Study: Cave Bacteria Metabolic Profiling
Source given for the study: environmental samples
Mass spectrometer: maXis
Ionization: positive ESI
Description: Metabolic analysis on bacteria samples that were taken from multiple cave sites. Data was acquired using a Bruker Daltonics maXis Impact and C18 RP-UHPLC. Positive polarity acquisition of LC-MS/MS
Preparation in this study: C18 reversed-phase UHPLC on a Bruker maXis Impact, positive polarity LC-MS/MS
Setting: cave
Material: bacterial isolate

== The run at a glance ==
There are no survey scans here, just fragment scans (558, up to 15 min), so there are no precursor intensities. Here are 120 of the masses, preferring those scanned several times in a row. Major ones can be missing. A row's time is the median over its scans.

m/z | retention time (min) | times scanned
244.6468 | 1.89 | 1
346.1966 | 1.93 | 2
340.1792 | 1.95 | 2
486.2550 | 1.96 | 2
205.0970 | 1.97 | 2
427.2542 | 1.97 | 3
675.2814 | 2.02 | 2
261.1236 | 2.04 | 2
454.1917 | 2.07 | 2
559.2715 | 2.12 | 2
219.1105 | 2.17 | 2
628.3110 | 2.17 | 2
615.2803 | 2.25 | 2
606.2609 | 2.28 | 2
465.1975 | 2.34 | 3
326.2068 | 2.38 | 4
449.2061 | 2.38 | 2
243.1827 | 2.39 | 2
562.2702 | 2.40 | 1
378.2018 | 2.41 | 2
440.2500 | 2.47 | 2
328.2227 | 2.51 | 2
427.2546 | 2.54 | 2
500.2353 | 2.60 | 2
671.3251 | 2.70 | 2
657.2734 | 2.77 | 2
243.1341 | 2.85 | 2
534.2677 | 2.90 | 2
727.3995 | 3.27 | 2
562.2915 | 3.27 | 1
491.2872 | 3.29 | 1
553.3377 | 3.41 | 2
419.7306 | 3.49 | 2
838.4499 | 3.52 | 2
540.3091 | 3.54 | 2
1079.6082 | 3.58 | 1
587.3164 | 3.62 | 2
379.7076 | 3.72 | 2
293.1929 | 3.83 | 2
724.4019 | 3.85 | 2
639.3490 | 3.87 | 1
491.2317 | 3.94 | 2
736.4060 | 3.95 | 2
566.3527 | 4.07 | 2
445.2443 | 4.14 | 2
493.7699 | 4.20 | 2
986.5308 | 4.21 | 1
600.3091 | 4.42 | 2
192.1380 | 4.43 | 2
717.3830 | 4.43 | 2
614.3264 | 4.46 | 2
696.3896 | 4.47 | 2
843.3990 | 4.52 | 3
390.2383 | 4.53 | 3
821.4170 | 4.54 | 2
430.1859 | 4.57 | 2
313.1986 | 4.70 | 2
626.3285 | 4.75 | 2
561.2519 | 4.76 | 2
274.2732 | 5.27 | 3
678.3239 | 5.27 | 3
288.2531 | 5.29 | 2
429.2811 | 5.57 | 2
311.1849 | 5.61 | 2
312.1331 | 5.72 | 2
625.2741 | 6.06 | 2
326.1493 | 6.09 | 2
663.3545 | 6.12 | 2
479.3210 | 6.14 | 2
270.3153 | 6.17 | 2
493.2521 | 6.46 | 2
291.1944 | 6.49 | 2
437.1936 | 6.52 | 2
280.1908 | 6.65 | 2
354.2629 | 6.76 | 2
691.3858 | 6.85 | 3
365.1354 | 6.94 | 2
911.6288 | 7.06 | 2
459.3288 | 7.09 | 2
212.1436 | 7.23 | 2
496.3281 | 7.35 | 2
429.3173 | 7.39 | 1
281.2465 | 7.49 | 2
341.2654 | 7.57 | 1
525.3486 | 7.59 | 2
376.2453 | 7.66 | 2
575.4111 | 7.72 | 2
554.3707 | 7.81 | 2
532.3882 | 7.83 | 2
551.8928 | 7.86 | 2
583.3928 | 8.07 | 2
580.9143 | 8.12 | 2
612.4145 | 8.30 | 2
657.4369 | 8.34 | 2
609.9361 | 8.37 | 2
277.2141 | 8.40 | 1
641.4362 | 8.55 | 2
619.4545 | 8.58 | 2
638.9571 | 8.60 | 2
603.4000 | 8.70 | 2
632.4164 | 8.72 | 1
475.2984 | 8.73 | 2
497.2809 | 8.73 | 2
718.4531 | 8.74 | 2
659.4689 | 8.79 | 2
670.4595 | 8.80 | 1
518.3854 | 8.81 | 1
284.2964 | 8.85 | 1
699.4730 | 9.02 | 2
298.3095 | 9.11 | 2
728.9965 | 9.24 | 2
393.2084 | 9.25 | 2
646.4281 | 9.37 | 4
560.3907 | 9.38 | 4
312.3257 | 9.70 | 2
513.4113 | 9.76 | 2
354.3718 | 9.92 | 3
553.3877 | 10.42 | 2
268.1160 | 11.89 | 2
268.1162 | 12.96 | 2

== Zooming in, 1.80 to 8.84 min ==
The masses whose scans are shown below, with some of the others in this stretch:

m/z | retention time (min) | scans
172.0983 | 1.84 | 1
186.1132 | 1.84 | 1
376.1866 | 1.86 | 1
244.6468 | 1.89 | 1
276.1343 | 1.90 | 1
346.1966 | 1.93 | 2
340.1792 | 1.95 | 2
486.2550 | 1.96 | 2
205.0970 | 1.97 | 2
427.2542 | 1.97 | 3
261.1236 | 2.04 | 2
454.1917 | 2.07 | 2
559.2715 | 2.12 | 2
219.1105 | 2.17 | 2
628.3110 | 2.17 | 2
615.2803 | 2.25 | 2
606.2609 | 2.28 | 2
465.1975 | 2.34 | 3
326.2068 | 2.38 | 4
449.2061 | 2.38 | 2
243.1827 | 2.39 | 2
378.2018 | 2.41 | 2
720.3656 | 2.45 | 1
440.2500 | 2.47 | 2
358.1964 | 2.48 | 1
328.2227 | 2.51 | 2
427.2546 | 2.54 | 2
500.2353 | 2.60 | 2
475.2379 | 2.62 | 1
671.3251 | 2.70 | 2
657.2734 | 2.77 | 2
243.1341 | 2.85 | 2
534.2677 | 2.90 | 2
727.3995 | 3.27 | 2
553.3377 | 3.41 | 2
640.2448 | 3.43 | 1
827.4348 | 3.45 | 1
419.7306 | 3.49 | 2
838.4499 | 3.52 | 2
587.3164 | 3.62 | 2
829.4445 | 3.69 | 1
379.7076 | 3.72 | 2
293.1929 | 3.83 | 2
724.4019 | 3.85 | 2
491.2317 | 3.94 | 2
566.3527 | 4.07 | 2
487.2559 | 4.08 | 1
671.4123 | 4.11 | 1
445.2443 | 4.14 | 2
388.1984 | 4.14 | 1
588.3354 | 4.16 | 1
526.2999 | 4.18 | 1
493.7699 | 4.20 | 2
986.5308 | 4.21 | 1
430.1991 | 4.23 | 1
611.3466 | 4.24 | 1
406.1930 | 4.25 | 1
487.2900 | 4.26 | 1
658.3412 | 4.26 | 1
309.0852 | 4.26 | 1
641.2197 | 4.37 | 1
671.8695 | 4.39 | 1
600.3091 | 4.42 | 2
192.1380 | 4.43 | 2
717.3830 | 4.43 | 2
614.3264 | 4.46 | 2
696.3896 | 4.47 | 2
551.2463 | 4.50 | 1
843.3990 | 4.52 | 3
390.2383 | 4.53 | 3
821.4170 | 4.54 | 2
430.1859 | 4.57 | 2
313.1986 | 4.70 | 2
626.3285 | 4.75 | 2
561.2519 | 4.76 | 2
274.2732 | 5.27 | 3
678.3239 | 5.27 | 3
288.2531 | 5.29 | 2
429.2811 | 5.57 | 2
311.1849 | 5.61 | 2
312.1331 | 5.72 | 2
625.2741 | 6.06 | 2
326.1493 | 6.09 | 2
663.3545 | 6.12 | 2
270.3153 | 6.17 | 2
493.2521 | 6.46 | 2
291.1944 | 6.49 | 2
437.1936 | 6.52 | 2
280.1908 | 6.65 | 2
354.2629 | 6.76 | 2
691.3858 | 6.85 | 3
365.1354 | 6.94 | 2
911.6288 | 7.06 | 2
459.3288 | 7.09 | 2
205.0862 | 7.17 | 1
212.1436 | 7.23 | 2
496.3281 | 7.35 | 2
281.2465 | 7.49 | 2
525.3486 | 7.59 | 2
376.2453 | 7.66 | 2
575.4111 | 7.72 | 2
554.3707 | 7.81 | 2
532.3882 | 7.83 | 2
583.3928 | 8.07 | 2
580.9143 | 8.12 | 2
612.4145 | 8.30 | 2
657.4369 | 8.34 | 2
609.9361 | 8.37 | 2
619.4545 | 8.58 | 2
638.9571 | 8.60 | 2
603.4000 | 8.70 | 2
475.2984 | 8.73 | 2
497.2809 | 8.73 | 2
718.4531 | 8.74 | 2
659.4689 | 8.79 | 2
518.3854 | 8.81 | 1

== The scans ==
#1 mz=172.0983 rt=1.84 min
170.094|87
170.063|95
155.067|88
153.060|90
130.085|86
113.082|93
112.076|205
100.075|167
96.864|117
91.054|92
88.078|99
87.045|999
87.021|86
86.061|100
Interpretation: The ion is C8H14NO3+. This scan alone may not settle the call. Confidence 0.96.
Assigned peaks: 130.085: C6H12NO2+; 112.076: C6H10NO+; 100.075: C5H10NO+; 91.054: C7H7+; 88.078: C4H10NO+; 87.045: C4H7O2+; 86.061: C4H8NO+

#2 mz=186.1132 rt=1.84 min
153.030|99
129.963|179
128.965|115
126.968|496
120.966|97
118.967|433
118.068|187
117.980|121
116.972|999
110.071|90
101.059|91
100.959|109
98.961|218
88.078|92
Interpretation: Ion formula probably C9H16NO3+. This scan alone may not settle the call. Some main peaks are unassigned, so the spectrum may be mixed.

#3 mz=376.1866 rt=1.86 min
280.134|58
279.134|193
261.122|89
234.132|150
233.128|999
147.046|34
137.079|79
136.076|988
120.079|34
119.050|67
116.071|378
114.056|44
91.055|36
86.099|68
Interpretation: Tentatively Pro-Tyr-Pro, O=C(NC(Cc1ccc(O)cc1)C(=O)N1CCCC1C(=O)O)C1CCCN1 or a related isomer (C19H25N3O5, [M+H]+). Confidence 0.62.
Assigned peaks: 280.134: C18H18NO2+; 279.134: C14H19N2O4+; 261.122: C14H17N2O3+; 233.128: C13H17N2O2+; 136.076: C8H10NO+; 119.050: C8H7O+; 116.071: C5H10NO2+; 114.056: C5H8NO2+

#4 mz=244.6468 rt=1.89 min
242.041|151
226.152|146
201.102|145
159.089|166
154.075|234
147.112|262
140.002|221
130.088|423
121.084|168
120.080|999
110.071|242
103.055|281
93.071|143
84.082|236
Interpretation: No annotation.

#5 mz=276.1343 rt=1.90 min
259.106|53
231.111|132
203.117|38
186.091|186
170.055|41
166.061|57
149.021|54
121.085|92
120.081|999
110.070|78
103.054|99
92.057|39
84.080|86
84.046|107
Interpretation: Tentatively Cyclo(S-Phe-S-Gln), NC(=O)CCC1NC(=O)C(Cc2ccccc2)NC1=O or a related isomer (C14H17N3O3, [M+H]+). Confidence 0.62. Class: Carboxylic acids and derivatives.
Assigned peaks: 259.106: C14H15N2O3+; 231.111: C13H15N2O2+; 186.091: C12H12NO+; 170.055: C6H8N3O3+; 166.061: C7H8N3O2+; 120.081: C8H10N+; 110.070: C5H8N3+; 103.054: C8H7+; 84.080: C5H10N+; 84.046: C4H6NO+

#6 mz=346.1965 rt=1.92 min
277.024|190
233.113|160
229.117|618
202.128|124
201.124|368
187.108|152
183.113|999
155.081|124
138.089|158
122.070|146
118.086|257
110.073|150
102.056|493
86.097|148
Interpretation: Ion formula probably C15H28N3O6+. Confidence 0.65.
Assigned peaks: 233.113: C9H17N2O5+; 229.117: C10H17N2O4+; 201.124: C9H17N2O3+; 187.108: C8H15N2O3+; 183.113: C9H15N2O2+; 155.081: C7H11N2O2+; 138.089: C3H12N3O3+; 122.070: C6H8N3+; 118.086: C5H12NO2+; 102.056: C4H8NO2+; 86.097: C5H12N+
Candidates for C15H27N3O6 [M+H]+, with the chance of each: Glu-Val-Val, CC(C)C(NC(=O)C(NC(=O)C(N)CCC(=O)O)C(C)C)C(=O)O 0.19; Leu-Asp-Val, CC(C)CC(N)C(=O)NC(CC(=O)O)C(=O)NC(C(=O)O)C(C)C 0.11; Asp-Ile-Val, CCC(C)C(NC(=O)C(N)CC(=O)O)C(=O)NC(C(=O)O)C(C)C 0.04; none of these 0.66

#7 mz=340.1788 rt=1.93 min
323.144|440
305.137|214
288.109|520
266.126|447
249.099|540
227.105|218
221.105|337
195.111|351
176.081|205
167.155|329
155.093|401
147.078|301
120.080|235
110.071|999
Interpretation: Tentatively Alogliptin, Cn1c(=O)cc(N2CCCC(N)C2)n(Cc2ccccc2C#N)c1=O (C18H21N5O2, [M+H]+). Confidence 0.58.
Assigned peaks: 305.137: C18H17N4O+; 227.105: C15H15O2+; 176.081: C9H10N3O+; 155.093: C6H11N4O+; 120.080: C8H10N+; 110.071: C5H8N3+
Candidates for C18H21N5O2 [M+H]+, with the chance of each: Alogliptin, Cn1c(=O)cc(N2CCCC(N)C2)n(Cc2ccccc2C#N)c1=O 0.58; none of these 0.42

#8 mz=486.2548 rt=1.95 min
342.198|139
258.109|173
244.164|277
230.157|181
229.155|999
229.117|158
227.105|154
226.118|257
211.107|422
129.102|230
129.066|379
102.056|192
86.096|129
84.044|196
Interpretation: Likely formula C21H35N5O8 ([M+H]+, ion C21H36N5O8+). This scan alone may not settle the call. Confidence 0.92.
Assigned peaks: 342.198: C11H28N5O7+; 258.109: C10H16N3O5+; 244.164: C11H22N3O3+; 229.155: C11H21N2O3+; 226.118: C10H16N3O3+; 211.107: C10H15N2O3+; 129.102: C6H13N2O+; 129.066: C5H9N2O2+; 102.056: C4H8NO2+; 86.096: C5H12N+; 84.044: C4H6NO+

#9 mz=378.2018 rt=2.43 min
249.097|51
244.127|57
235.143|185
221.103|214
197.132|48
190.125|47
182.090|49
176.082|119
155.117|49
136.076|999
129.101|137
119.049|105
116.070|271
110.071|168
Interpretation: Likely formula C19H27N3O5 ([M+H]+, ion C19H28N3O5+). Confidence 0.93. Class: Carboxylic acids and derivatives.
Assigned peaks: 244.127: C10H18N3O4+; 235.143: C13H19N2O2+; 197.132: C15H17+; 176.082: C9H10N3O+; 155.117: C8H15N2O+; 136.076: C8H10NO+; 129.101: C6H13N2O+; 119.049: C8H7O+; 116.070: C5H10NO2+; 110.071: C5H8N3+
Candidates for C19H27N3O5 [M+H]+, with the chance of each: Tyr-Val-Pro, CC(C)C(NC(=O)C(N)Cc1ccc(O)cc1)C(=O)N1CCCC1C(=O)O 0.53; Val-Tyr-Pro, CC(C)C(N)C(=O)NC(Cc1ccc(O)cc1)C(=O)N1CCCC1C(=O)O 0.12; none of these 0.35

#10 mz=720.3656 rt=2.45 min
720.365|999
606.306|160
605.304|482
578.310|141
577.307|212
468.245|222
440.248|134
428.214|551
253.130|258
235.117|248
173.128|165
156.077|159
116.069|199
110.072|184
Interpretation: Candidate ion formulas, none certain: C36H54N3O12+, score 0.09; C43H50N3O7+, score 0.08. Low-mass fragments fit 116.069 C5H10NO2+.

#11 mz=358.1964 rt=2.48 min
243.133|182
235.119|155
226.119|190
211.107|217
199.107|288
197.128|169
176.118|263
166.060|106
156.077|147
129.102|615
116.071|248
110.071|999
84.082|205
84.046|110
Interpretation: Likely formula C16H27N3O6 ([M+H]+, ion C16H28N3O6+). Confidence 0.96. Class: Carboxylic acids and derivatives.
Assigned peaks: 243.133: C11H19N2O4+; 235.119: C10H19O6+; 226.119: C10H16N3O3+; 211.107: C10H15N2O3+; 199.107: C9H15N2O3+; 197.128: C10H17N2O2+; 176.118: C10H14N3+; 166.060: C7H8N3O2+; 156.077: C6H10N3O2+; 129.102: C6H13N2O+; 116.071: C5H10NO2+; 110.071: C5H8N3+; 84.082: C5H10N+; 84.046: C4H6NO+

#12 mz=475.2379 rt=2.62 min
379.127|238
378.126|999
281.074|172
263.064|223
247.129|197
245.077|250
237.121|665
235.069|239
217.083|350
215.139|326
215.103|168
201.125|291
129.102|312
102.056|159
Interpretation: Low-mass fragments fit 102.056 C4H8NO2+.

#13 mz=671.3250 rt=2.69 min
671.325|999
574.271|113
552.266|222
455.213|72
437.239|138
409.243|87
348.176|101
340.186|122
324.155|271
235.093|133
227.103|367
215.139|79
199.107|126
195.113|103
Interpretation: Likely formula C29H46N6O12 ([M+H]+, ion C29H47N6O12+). Confidence 0.94. Class: Polypeptides.
Assigned peaks: 671.325: C29H47N6O12+ (precursor); 574.271: C24H40N5O11+; 552.266: C25H38N5O9+; 215.139: C10H19N2O3+; 199.107: C9H15N2O3+; 195.113: C10H15N2O2+

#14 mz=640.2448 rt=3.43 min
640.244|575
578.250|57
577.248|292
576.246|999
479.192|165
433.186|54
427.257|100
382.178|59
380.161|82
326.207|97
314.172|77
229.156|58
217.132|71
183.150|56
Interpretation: Likely formula C29H39N5O8S ([M+Na]+, ion C29H39N5NaO8S+).

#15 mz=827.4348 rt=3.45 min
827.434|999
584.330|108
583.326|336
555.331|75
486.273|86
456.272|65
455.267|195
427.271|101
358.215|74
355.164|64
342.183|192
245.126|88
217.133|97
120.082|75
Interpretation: Likely formula C40H58N8O11 ([M+H]+, ion C40H59N8O11+). Confidence 0.93. Class: Polypeptides.
Assigned peaks: 827.434: C40H59N8O11+ (precursor); 217.133: C13H17N2O+; 120.082: C8H10N+

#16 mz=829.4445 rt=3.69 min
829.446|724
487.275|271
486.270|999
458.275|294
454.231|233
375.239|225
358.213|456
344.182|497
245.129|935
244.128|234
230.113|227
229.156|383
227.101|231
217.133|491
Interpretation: Likely formula C40H60N8O11 ([M+H]+, ion C40H61N8O11+). Confidence 0.90. Class: Polypeptides.
Assigned peaks: 829.446: C40H61N8O11+ (precursor); 229.156: C11H21N2O3+; 217.133: C13H17N2O+

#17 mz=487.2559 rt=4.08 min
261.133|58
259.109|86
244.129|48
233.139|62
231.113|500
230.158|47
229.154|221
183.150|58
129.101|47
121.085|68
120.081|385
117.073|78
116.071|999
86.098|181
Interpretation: Likely formula C25H34N4O6 ([M+H]+, ion C25H35N4O6+). Confidence 0.86.
Assigned peaks: 259.109: C14H15N2O3+; 244.129: C10H18N3O4+; 231.113: C13H15N2O2+; 229.154: C11H21N2O3+; 183.150: C10H19N2O+; 129.101: C6H13N2O+; 120.081: C8H10N+; 116.071: C5H10NO2+; 86.098: C5H12N+

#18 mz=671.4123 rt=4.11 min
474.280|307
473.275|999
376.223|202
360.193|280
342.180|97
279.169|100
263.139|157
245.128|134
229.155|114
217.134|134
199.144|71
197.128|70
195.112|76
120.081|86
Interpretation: Tentatively CC(C)CC(NC(=O)C(Cc1ccccc1)NC(=O)C1CCCN1C(=O)C1CCCN1C(=O)C(NC(=O)C(N)C(C)C)C(C)C)C(=O)O or a related isomer (C35H54N6O7, [M+H]+). Confidence 0.56. Class: Polypeptides.
Assigned peaks: 263.139: C14H19N2O3+; 245.128: C14H17N2O2+; 229.155: C11H21N2O3+; 217.134: C13H17N2O+; 199.144: C10H19N2O2+; 197.128: C10H17N2O2+; 195.112: C10H15N2O2+; 120.081: C8H10N+

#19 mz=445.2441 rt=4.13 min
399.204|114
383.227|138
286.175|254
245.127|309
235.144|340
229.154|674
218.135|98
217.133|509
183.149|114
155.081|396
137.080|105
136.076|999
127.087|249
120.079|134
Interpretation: Candidate ion formulas, none certain: C23H33N4O5+, score 0.11. Neutral losses: C2H6O to 399.204.

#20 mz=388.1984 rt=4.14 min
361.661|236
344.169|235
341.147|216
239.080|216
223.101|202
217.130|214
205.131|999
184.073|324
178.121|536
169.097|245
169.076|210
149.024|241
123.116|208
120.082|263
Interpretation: Unassigned.

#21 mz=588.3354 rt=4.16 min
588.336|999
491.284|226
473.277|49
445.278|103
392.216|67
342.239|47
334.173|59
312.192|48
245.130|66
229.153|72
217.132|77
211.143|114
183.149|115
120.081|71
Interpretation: Ion formula probably C30H46N5O7+. Another ion of the same compound would help confirm this. Confidence 0.50.
Assigned peaks: 588.336: C30H46N5O7+ (precursor); 491.284: C25H39N4O6+; 473.277: C25H37N4O5+; 229.153: C11H21N2O3+; 211.143: C11H19N2O2+; 183.149: C10H19N2O+; 120.081: C8H10N+

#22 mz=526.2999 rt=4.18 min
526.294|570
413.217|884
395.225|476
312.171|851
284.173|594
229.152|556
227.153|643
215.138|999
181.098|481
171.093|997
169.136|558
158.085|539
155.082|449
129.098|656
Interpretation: Low-mass fragments fit 169.136 C9H17N2O+.

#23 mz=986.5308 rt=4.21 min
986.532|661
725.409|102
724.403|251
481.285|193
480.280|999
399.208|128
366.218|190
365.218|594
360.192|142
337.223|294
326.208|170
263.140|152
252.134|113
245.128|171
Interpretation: Tentatively CCC(C)C(NC(=O)C1CCCN1C(=O)CNC(=O)C1CCCN1C(=O)C(Cc1ccccc1)NC(=O)C1CCCN1C(=O)C(Cc1ccc(O)cc1)NC(=O)C(N)C(C)C)C(=O)N1CCCC1C(=O)O or a related isomer (C51H71N9O11, [M+H]+). Confidence 0.50. Class: Carboxylic acids and derivatives.
Assigned peaks: 986.532: C51H72N9O11+ (precursor); 263.140: C14H19N2O3+

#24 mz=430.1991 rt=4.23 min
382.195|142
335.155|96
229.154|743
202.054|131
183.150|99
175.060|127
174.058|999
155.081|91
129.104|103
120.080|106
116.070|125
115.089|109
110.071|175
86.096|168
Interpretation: Ion formula probably C19H32N3O6S+. Confidence 0.72. Class: Carboxylic acids and derivatives. This scan alone may not settle the call.
Assigned peaks: 382.195: C18H28N3O6+; 335.155: C15H27O6S+; 229.154: C11H21N2O3+; 202.054: C8H12NO3S+; 183.150: C10H19N2O+; 174.058: C7H12NO2S+; 155.081: C7H11N2O2+; 120.080: C8H10N+; 116.070: C5H10NO2+; 110.071: C5H8N3+; 86.096: C5H12N+

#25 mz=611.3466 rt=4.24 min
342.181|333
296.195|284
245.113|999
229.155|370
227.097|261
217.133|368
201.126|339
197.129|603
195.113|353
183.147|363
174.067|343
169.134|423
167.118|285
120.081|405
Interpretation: Unknown.

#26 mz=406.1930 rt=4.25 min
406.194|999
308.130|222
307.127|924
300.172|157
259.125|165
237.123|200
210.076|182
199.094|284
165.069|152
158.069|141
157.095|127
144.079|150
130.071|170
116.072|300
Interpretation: Ion formula probably C20H28N3O6+. Another ion of the same compound would help confirm this. Confidence 0.52.
Assigned peaks: 406.194: C20H28N3O6+ (precursor); 307.127: C15H19N2O5+; 300.172: C17H22N3O2+; 259.125: C18H15N2+; 237.123: C12H17N2O3+; 210.076: C10H12NO4+; 199.094: C5H15N2O6+; 165.069: C13H9+; 157.095: C7H13N2O2+; 116.072: C5H10NO2+

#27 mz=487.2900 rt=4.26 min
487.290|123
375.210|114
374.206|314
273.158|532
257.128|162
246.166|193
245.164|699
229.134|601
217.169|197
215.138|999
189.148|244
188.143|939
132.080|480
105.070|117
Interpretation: Likely formula C26H38N4O5 ([M+H]+, ion C26H39N4O5+). Confidence 0.76.
Assigned peaks: 487.290: C26H39N4O5+ (precursor); 374.206: C20H28N3O4+; 257.128: C15H17N2O2+; 229.134: C14H17N2O+; 217.169: C14H21N2+; 215.138: C10H19N2O3+; 188.143: C13H18N+; 132.080: C9H10N+; 105.070: C8H9+

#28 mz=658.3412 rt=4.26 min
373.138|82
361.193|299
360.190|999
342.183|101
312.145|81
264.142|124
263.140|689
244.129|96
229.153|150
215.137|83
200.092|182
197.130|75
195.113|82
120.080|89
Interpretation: Likely formula C33H47N5O9 ([M+H]+, ion C33H48N5O9+). Confidence 0.75.
Assigned peaks: 263.140: C14H19N2O3+; 244.129: C10H18N3O4+; 229.153: C11H21N2O3+; 197.130: C10H17N2O2+; 195.113: C10H15N2O2+; 120.080: C8H10N+

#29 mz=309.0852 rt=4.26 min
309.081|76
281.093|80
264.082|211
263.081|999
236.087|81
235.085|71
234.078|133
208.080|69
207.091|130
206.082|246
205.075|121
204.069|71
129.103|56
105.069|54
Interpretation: [M+H]+ of C17H12N2O4, probably Flazin, O=C(O)c1cc2c([nH]c3ccccc32)c(-c2ccc(CO)o2)n1. Confidence 0.77. Class: Harmala alkaloids.
Assigned peaks: 281.093: C16H13N2O3+; 263.081: C16H11N2O2+; 235.085: C15H11N2O+; 207.091: C14H11N2+; 205.075: C14H9N2+
Candidates for C17H12N2O4 [M+H]+, with the chance of each: Flazin, O=C(O)c1cc2c([nH]c3ccccc32)c(-c2ccc(CO)o2)n1 0.77; none of these 0.23

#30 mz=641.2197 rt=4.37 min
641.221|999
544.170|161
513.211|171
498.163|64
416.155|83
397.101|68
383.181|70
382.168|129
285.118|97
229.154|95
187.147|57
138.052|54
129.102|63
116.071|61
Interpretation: Ion formula probably C29H38N4NaO9S+. Another ion of the same compound would help confirm this. Confidence 0.64.
Assigned peaks: 641.221: C29H38N4NaO9S+ (precursor); 129.102: C6H13N2O+; 116.071: C5H10NO2+

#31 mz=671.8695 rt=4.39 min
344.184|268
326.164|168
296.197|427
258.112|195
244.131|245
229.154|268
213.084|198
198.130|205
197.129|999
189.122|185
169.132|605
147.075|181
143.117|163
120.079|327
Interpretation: Low-mass fragments fit 147.075 C5H11N2O3+.

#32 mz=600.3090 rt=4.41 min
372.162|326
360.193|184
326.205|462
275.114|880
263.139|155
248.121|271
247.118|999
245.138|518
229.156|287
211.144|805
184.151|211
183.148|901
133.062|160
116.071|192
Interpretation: Ion formula probably C29H42N7O7+. Confidence 0.62.
Assigned peaks: 372.162: C13H22N7O6+; 263.139: C14H19N2O3+; 229.156: C11H21N2O3+; 211.144: C11H19N2O2+; 133.062: C4H9N2O3+; 116.071: C5H10NO2+

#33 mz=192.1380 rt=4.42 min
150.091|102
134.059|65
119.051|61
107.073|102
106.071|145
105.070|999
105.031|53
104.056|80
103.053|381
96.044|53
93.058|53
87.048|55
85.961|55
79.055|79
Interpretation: Likely formula C12H17NO ([M+H]+, ion C12H18NO+). Confidence 0.89.
Assigned peaks: 150.091: C9H12NO+; 134.059: C8H8NO+; 105.070: C8H9+; 103.053: C8H7+; 96.044: C5H6NO+; 79.055: C6H7+
Candidates for C12H17NO [M+H]+, with the chance of each: N-Phenethylisobutyramide, CC(C)C(=O)NCCc1ccccc1 0.10; none of these 0.90

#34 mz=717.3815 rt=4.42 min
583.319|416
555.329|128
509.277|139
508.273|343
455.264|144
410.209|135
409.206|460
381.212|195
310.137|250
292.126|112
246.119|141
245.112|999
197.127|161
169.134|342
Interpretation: Neutral losses: C6H10O5 to 555.329.

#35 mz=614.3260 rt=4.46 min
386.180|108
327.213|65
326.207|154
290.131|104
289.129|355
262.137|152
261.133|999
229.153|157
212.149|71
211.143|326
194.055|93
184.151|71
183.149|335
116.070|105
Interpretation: Ion formula probably C30H44N7O7+. Confidence 0.57.
Assigned peaks: 229.153: C11H21N2O3+; 211.143: C11H19N2O2+; 194.055: C8H8N3O3+; 183.149: C10H19N2O+; 116.070: C5H10NO2+

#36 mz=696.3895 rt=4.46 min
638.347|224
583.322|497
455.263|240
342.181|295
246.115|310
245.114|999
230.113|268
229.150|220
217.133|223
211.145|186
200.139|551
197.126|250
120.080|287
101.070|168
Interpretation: Low-mass fragments fit 101.070 C4H9N2O+.

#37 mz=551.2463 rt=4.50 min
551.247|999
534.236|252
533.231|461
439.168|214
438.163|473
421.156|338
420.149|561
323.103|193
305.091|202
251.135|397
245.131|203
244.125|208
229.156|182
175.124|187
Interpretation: Likely formula C27H36N4O7 ([M+Na]+, ion C27H36N4NaO7+). This scan alone may not settle the call. Confidence 0.78.
Assigned peaks: 551.247: C27H36N4NaO7+ (precursor); 533.231: C27H34N4NaO6+; 244.125: C8H19N3NaO4+; 175.124: C11H15N2+

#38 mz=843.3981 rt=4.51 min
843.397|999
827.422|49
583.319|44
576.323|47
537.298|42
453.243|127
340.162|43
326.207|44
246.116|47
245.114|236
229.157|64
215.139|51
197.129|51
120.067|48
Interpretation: Ion formula probably C41H56N8NaO10+. Another ion of the same compound would help confirm this. Confidence 0.72.
Assigned peaks: 843.397: C41H56N8NaO10+ (precursor); 120.067: C4H10NO3+

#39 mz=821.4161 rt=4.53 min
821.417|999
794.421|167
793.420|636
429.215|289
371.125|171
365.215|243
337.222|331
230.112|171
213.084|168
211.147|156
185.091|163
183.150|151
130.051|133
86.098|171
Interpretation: Likely formula C41H56N8O10 ([M+H]+, ion C41H57N8O10+). This scan alone may not settle the call. Confidence 0.75.
Assigned peaks: 821.417: C41H57N8O10+ (precursor); 793.420: C40H57N8O9+; 211.147: C16H19+; 183.150: C10H19N2O+; 130.051: C5H8NO3+; 86.098: C5H12N+

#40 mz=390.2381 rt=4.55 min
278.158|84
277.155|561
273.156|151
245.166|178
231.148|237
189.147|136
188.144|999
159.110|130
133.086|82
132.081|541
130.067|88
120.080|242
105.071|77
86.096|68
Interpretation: Ion formula probably C21H32N3O4+. Confidence 0.78.
Assigned peaks: 277.155: C15H21N2O3+; 245.166: C15H21N2O+; 231.148: C14H19N2O+; 188.144: C13H18N+; 132.081: C9H10N+; 130.067: C9H8N+; 120.080: C8H10N+; 105.071: C8H9+; 86.096: C5H12N+

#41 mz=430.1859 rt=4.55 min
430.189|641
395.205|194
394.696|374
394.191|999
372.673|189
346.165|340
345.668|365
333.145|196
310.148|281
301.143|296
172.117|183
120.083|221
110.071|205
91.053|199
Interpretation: Neutral losses: C5H7NO3 to 301.143.

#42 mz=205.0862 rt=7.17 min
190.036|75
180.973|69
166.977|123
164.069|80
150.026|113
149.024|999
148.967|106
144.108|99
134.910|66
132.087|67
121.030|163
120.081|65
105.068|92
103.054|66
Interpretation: The ion is C12H13O3+. Confidence 0.97.
Assigned peaks: 149.024: C8H5O3+; 121.030: C7H5O2+; 103.054: C8H7+

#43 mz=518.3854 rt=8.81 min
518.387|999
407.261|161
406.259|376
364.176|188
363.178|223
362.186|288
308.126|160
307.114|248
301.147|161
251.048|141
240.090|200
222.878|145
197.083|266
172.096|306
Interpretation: No annotation.

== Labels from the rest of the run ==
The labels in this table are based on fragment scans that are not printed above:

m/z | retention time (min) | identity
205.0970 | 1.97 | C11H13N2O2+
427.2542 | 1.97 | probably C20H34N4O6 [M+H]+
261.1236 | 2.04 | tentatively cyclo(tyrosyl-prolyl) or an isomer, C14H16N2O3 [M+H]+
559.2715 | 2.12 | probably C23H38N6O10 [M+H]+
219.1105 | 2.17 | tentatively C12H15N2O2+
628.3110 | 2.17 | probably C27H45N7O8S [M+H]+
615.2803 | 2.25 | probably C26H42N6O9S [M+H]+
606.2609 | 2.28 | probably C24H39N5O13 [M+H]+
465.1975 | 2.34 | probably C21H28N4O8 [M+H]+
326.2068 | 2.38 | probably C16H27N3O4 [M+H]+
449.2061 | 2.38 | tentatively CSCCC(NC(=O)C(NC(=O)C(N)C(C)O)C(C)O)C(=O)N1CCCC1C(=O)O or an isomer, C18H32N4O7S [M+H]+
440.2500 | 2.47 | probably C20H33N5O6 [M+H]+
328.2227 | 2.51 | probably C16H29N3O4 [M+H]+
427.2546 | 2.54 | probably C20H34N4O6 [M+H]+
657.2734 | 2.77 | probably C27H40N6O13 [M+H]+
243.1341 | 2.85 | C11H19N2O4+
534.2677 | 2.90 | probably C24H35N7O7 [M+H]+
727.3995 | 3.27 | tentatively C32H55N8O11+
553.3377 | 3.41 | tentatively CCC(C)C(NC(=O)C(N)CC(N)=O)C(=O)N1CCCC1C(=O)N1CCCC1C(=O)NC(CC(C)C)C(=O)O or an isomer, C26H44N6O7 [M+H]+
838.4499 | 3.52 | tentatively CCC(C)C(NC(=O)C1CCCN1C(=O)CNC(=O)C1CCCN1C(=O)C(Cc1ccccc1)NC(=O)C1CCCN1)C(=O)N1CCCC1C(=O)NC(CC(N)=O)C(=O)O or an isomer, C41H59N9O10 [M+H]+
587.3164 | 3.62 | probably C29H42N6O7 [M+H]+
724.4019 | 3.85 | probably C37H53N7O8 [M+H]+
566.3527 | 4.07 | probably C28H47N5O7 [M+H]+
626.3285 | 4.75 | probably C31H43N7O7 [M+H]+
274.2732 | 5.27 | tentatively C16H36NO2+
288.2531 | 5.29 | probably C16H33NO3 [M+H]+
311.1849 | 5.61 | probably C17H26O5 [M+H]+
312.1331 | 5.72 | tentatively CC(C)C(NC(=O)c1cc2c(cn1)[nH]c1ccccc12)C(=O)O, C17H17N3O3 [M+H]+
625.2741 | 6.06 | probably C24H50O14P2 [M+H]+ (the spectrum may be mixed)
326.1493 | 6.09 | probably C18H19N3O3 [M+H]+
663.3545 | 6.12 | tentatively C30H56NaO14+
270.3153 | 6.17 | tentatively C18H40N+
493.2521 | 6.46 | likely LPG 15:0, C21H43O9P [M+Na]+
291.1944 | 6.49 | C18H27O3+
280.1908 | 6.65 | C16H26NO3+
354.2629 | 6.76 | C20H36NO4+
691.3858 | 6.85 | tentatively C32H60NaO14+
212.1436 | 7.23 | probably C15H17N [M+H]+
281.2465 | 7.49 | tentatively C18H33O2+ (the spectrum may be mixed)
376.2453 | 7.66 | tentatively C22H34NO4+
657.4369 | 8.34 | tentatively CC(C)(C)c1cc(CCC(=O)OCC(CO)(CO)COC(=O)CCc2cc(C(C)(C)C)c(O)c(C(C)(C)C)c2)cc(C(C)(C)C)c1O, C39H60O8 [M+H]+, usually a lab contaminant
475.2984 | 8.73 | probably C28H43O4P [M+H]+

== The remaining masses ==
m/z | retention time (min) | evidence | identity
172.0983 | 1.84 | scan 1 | probably C8H14NO3+
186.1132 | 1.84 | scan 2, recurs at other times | tentatively C9H16NO3+ (the spectrum may be mixed) (perhaps background, or a peak's tail)
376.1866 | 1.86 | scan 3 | tentatively Pro-Tyr-Pro or an isomer, C19H25N3O5 [M+H]+
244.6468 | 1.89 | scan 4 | unlabelled
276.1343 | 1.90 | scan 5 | tentatively Cyclo(S-Phe-S-Gln) or an isomer, C14H17N3O3 [M+H]+
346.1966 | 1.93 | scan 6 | tentatively C15H28N3O6+
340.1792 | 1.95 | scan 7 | tentatively Alogliptin, C18H21N5O2 [M+H]+
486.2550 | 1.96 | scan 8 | probably C21H35N5O8 [M+H]+
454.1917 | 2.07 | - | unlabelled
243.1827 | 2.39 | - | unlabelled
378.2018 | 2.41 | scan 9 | probably C19H27N3O5 [M+H]+
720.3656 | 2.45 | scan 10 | unlabelled
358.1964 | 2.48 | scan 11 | probably C16H27N3O6 [M+H]+
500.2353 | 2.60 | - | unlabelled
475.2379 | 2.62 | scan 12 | unlabelled
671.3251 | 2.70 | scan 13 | probably C29H46N6O12 [M+H]+
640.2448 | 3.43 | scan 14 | probably C29H39N5O8S [M+Na]+
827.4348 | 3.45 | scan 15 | probably C40H58N8O11 [M+H]+
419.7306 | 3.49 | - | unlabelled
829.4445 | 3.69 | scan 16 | probably C40H60N8O11 [M+H]+
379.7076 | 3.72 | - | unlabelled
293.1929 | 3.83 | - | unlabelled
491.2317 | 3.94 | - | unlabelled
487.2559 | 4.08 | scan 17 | probably C25H34N4O6 [M+H]+
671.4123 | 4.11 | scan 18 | tentatively CC(C)CC(NC(=O)C(Cc1ccccc1)NC(=O)C1CCCN1C(=O)C1CCCN1C(=O)C(NC(=O)C(N)C(C)C)C(C)C)C(=O)O or an isomer, C35H54N6O7 [M+H]+
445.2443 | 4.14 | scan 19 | unlabelled
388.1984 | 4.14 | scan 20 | unlabelled
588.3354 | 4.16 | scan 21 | tentatively C30H46N5O7+
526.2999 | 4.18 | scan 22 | unlabelled
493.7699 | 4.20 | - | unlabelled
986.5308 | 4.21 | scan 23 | tentatively CCC(C)C(NC(=O)C1CCCN1C(=O)CNC(=O)C1CCCN1C(=O)C(Cc1ccccc1)NC(=O)C1CCCN1C(=O)C(Cc1ccc(O)cc1)NC(=O)C(N)C(C)C)C(=O)N1CCCC1C(=O)O or an isomer, C51H71N9O11 [M+H]+
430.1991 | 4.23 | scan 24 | tentatively C19H32N3O6S+
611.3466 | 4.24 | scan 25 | unlabelled
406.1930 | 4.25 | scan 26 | tentatively C20H28N3O6+
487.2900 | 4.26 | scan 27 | probably C26H38N4O5 [M+H]+
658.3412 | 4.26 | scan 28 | probably C33H47N5O9 [M+H]+
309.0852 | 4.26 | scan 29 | likely Flazin, C17H12N2O4 [M+H]+
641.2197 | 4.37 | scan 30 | tentatively C29H38N4NaO9S+
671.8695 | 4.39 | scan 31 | unlabelled
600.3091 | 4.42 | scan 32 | tentatively C29H42N7O7+
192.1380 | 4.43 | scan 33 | probably C12H17NO [M+H]+
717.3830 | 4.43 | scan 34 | unlabelled
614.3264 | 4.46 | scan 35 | tentatively C30H44N7O7+
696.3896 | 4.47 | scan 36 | unlabelled
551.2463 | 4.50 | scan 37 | probably C27H36N4O7 [M+Na]+
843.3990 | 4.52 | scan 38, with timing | probably [M+Na]+ of the molecule that gives 821.4170 (C41H56N8O10)
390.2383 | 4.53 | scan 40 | tentatively C21H32N3O4+
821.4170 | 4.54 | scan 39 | probably C41H56N8O10 [M+H]+
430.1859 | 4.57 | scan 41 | unlabelled
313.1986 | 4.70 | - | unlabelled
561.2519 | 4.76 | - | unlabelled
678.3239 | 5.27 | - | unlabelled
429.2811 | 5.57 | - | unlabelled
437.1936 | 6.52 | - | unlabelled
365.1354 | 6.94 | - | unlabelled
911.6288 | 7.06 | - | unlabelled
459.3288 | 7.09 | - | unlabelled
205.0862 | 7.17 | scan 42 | C12H13O3+
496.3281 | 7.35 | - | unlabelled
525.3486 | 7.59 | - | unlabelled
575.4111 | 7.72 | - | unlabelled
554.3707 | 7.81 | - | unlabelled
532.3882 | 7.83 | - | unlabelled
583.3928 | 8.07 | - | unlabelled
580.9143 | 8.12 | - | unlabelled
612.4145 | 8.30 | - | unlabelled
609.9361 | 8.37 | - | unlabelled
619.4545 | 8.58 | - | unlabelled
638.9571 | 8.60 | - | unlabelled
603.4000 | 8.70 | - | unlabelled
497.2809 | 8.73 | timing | probably [M+Na]+ of the molecule that gives 475.2984 (C28H43O4P)
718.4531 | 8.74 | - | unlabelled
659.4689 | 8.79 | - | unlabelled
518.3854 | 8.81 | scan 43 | unlabelled

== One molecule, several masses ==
- At 4.54 min, 2 masses probably come from one molecule, C41H56N8O10: 821.4170 [M+H]+ and 843.3990 [M+Na]+.
- At 8.73 min, 2 masses probably come from one molecule, C28H43O4P: 475.2984 [M+H]+ and 497.2809 [M+Na]+.